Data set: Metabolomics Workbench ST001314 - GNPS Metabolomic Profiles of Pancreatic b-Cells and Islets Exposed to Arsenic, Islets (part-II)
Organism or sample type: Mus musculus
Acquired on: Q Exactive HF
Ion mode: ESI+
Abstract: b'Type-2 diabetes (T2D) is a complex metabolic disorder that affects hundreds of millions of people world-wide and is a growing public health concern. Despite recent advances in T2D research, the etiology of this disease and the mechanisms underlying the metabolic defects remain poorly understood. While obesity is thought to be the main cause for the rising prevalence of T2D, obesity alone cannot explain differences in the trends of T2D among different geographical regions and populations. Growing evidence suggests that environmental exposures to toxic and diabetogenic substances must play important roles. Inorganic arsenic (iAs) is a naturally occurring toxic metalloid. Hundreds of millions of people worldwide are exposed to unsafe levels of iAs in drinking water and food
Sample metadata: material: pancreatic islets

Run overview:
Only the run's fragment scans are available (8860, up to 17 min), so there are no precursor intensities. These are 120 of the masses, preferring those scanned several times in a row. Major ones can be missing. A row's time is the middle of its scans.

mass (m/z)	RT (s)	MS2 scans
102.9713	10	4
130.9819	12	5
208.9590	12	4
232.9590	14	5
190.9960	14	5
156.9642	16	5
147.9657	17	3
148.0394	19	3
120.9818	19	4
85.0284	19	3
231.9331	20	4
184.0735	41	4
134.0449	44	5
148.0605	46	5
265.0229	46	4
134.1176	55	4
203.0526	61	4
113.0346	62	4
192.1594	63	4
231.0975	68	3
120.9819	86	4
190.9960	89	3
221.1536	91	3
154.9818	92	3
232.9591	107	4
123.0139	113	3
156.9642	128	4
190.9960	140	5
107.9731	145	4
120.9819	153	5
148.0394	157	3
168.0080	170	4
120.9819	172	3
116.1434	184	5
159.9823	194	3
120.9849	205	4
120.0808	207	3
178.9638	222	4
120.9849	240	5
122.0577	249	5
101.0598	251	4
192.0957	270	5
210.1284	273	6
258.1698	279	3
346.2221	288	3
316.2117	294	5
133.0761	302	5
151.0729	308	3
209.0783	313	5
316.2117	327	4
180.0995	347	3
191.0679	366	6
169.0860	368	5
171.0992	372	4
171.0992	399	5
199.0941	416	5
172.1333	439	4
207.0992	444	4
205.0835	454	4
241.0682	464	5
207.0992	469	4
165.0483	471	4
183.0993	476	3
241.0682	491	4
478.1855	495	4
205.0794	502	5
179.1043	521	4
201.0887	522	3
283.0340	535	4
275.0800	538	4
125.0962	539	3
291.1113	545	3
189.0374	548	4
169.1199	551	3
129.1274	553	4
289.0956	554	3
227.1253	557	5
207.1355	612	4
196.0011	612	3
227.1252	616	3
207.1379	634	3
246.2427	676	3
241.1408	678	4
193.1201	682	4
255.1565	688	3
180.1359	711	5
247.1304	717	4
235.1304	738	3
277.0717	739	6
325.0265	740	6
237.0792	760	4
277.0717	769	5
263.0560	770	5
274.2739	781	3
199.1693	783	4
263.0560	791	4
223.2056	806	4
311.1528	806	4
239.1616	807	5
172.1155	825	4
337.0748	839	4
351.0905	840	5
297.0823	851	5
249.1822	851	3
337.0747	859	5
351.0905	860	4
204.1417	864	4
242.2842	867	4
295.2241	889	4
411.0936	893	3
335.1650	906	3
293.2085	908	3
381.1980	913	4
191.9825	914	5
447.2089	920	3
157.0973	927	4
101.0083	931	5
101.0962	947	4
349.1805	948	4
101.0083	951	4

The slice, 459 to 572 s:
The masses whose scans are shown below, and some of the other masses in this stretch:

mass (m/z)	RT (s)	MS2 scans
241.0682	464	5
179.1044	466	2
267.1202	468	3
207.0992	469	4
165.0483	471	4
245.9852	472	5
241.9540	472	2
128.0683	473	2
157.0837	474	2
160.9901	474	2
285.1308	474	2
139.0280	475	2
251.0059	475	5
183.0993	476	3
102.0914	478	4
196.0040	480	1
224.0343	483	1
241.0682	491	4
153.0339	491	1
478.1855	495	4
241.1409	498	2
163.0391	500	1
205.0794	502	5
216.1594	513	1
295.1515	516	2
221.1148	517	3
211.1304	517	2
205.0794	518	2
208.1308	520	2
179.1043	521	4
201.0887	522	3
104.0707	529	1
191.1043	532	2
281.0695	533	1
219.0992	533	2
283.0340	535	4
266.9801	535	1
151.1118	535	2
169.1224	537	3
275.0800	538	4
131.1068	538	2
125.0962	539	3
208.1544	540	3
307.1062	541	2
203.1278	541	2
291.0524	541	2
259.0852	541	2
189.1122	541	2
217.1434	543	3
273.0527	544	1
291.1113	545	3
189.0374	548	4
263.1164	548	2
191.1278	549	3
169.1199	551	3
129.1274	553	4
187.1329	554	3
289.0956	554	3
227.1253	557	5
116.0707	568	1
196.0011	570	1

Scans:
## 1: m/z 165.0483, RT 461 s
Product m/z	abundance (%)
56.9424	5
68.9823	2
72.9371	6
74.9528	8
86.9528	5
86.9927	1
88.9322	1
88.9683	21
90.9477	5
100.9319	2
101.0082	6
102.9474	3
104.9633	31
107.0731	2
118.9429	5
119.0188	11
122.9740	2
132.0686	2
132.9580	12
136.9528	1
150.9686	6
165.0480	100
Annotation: Reads as inorganic or metal-containing ion.

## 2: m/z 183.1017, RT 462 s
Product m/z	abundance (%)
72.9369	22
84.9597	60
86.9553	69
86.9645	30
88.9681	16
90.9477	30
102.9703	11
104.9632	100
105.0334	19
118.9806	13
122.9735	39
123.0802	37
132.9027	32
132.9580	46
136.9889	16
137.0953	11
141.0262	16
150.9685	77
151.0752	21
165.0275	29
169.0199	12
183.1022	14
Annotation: Best ion formula, uncertain: C10H15O3+. This spectrum alone may not be enough to confirm it. Much of the strong signal is not assigned to this ion.

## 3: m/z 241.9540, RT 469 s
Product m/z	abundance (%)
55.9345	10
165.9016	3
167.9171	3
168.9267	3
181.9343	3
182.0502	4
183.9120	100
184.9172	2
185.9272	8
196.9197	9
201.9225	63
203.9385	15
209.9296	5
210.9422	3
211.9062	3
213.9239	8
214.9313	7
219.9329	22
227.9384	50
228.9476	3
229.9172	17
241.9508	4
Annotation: Reads as inorganic or metal-containing ion.

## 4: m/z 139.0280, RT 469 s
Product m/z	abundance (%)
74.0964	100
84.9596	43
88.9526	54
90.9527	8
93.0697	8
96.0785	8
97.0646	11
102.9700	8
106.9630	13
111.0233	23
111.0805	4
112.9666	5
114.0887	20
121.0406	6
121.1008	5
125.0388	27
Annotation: Formula: undetermined. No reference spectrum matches.

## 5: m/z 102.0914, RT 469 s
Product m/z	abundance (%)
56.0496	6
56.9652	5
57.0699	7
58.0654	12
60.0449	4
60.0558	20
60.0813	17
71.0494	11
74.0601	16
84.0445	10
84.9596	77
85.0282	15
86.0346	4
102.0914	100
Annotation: Best ion formula, uncertain: C5H12NO+.

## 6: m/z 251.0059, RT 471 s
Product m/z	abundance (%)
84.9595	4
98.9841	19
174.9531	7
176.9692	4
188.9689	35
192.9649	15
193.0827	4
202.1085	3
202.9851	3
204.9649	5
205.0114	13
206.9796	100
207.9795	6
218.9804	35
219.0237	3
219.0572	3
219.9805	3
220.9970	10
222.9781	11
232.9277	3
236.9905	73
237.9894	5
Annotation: Reads as inorganic or metal-containing ion.

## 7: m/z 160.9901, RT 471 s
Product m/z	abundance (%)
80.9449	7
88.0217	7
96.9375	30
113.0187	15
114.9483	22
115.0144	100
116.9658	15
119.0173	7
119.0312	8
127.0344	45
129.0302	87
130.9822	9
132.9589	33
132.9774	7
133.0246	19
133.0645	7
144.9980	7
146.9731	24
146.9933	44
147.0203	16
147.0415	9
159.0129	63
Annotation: Likely magnesium adduct ion: MgC7H5OS+.

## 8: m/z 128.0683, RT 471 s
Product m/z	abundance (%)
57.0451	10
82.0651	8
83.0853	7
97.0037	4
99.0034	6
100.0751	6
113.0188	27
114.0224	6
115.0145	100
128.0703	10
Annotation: Ion formula C4H11NNaO2+; adduct and structure open. Another ion of the same compound would help confirm this. Much of the strong signal is not assigned to this ion.

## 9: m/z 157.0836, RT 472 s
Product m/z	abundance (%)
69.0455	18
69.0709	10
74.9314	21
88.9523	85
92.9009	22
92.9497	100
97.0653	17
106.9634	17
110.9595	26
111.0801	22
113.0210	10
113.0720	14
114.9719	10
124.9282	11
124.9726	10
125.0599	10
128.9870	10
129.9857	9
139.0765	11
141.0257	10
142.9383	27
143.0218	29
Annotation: Best ion formula, uncertain: C6H14NaO3+. This spectrum alone may not be enough to confirm it.

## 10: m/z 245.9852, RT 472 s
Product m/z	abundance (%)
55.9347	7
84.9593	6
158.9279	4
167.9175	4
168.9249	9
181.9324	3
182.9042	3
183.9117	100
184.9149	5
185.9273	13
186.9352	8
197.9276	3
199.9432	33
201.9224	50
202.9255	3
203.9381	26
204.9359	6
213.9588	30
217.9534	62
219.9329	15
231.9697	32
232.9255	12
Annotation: Reads as inorganic or metal-containing ion.

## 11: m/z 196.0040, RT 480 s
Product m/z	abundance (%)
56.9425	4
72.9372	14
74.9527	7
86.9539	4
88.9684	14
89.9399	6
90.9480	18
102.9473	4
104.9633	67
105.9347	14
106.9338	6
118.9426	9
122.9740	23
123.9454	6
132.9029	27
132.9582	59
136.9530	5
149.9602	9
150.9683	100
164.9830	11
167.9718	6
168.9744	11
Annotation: Reads as inorganic or metal-containing ion.

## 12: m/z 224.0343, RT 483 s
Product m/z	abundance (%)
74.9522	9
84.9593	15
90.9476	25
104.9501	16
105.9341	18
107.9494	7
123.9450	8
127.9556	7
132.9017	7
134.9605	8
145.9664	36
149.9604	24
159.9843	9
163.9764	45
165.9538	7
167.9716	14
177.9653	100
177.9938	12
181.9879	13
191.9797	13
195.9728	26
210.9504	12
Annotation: Reads as inorganic or metal-containing ion.

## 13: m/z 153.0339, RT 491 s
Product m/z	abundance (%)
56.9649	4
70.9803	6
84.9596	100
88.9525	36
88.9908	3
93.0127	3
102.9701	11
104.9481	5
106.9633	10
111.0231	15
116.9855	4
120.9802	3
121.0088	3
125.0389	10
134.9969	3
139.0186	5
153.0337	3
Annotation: Precursor loses CO to 125.0389, C2H2O to 111.0231. Formula: undetermined. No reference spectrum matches.

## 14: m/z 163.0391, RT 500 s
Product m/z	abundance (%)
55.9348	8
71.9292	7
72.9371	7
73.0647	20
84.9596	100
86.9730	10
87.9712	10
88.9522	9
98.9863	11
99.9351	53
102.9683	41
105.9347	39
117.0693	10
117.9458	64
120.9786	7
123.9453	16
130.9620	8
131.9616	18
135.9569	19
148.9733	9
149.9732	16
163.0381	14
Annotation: Reads as inorganic or metal-containing ion.

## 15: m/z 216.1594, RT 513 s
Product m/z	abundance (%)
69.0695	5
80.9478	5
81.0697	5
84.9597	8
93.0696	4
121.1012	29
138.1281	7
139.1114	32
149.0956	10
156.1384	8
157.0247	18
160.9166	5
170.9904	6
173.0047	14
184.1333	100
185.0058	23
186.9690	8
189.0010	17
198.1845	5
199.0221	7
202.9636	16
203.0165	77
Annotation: Likely formula C11H21NO3 ([M+H]+, ion C11H22NO3+).
Assigned peaks:
  184.1333 C10H18NO2+ (loss of CH4O)
  156.1384 C9H18NO+ (loss of C2H4O2)
  149.0956 C10H13O+
  139.1114 C9H15O+ (loss of C2H7NO2)
  138.1281 C9H16N+ (loss of C2H6O3)
  121.1012 C9H13+
  93.0696 C7H9+
  81.0697 C6H9+ (loss of C5H13NO3)
  69.0695 C5H9+ (loss of C6H13NO3)

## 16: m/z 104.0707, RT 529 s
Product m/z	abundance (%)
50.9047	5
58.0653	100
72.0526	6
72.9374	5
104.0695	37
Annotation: Likely formula C4H9NO2 ([M+H]+, ion C4H10NO2+). Likely class: Carboxylic acids and derivatives.
Assigned peaks:
  104.0695 C4H10NO2+ precursor
  58.0653 C3H8N+ (loss of CH2O2)

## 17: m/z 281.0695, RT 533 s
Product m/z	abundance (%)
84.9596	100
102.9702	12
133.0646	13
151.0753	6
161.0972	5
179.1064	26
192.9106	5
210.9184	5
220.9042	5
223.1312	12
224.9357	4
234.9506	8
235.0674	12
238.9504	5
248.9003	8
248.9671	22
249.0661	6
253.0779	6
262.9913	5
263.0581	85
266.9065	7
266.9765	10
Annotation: Precursor loses H2O to 263.0581. Formula: undetermined. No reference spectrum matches.

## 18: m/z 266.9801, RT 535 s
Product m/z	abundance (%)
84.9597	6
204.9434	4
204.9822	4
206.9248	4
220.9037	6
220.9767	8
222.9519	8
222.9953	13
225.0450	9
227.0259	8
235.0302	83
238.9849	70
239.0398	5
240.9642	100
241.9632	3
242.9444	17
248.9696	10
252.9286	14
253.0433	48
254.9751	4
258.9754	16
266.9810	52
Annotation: Reads as inorganic or metal-containing ion.

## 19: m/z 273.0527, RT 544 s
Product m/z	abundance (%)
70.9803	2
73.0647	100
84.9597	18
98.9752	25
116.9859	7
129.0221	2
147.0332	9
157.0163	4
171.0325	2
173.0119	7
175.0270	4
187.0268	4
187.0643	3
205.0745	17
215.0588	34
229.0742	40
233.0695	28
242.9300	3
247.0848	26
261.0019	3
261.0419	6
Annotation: Reads as metal adduct ion.

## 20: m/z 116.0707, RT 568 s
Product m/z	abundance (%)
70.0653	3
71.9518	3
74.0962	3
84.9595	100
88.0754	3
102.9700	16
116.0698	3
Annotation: Ion formula C5H10NO2+; adduct and structure open. Much of the strong signal is not assigned to this ion.

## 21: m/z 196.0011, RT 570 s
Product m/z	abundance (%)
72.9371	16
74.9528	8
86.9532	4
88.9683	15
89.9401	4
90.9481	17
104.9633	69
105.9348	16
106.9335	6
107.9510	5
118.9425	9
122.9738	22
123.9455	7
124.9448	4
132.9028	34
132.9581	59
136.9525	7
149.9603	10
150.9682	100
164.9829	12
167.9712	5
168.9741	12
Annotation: Reads as inorganic or metal-containing ion.

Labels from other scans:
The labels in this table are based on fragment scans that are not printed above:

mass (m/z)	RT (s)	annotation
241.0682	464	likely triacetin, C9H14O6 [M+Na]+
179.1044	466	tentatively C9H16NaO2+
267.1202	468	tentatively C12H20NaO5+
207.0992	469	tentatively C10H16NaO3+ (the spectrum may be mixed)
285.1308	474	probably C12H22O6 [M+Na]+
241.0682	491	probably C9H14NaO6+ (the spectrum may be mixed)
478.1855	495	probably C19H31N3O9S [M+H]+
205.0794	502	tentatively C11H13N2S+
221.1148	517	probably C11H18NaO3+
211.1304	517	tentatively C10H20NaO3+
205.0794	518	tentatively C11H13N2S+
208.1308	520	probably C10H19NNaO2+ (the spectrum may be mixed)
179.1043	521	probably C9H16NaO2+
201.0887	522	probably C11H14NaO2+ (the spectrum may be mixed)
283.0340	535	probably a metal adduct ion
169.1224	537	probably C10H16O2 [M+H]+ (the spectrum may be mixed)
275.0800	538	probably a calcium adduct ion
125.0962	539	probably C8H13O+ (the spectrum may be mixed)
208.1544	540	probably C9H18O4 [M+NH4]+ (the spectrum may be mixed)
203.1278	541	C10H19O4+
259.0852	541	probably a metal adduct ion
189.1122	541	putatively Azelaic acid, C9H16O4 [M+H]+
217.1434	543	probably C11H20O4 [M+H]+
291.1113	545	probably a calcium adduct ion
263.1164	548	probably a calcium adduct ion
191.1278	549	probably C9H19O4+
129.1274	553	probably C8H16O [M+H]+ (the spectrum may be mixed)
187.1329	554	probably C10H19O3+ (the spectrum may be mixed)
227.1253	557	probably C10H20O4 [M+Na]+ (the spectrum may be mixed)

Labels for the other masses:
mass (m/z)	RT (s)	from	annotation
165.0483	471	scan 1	probably an inorganic or metal-containing ion
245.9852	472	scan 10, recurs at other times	probably an inorganic or metal-containing ion (perhaps background, or a peak's tail)
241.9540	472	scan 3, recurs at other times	probably an inorganic or metal-containing ion (perhaps background, or a peak's tail)
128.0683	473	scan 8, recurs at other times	probably C4H11NNaO2+ (the spectrum may be mixed) (perhaps background, or a peak's tail)
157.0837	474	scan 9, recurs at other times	tentatively C6H14NaO3+ (perhaps background, or a peak's tail)
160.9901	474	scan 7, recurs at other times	probably a magnesium adduct ion (perhaps background, or a peak's tail)
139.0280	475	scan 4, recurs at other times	unknown (perhaps background, or a peak's tail)
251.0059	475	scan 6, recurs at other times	probably an inorganic or metal-containing ion (perhaps background, or a peak's tail)
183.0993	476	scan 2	tentatively C10H15O3+ (the spectrum may be mixed)
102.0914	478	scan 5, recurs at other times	tentatively C5H12NO+ (perhaps background, or a peak's tail)
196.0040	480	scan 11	probably an inorganic or metal-containing ion
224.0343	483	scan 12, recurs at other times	probably an inorganic or metal-containing ion (perhaps background, or a peak's tail)
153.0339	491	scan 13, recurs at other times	unknown (perhaps background, or a peak's tail)
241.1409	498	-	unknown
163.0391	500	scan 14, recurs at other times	probably an inorganic or metal-containing ion (perhaps background, or a peak's tail)
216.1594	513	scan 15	probably C11H21NO3 [M+H]+
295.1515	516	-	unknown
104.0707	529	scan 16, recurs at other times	probably C4H9NO2 [M+H]+ (perhaps background, or a peak's tail)
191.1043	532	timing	probably [M+Na]+ of the molecule that gives 169.1224 (C10H16O2)
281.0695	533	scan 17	unknown
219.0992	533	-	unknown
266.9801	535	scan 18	probably an inorganic or metal-containing ion
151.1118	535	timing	probably [M+H-H2O]+ of the molecule that gives 169.1224 (C10H16O2)
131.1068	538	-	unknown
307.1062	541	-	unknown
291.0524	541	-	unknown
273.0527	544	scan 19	probably a metal adduct ion
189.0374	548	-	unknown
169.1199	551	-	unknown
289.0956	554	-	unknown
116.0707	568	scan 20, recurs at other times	probably C5H10NO2+ (the spectrum may be mixed) (perhaps background, or a peak's tail)
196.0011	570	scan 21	probably an inorganic or metal-containing ion

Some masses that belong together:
- At 537 s, 3 masses probably come from one molecule, C10H16O2: 169.1224 [M+H]+, 191.1043 [M+Na]+ and 151.1118 [M+H-H2O]+.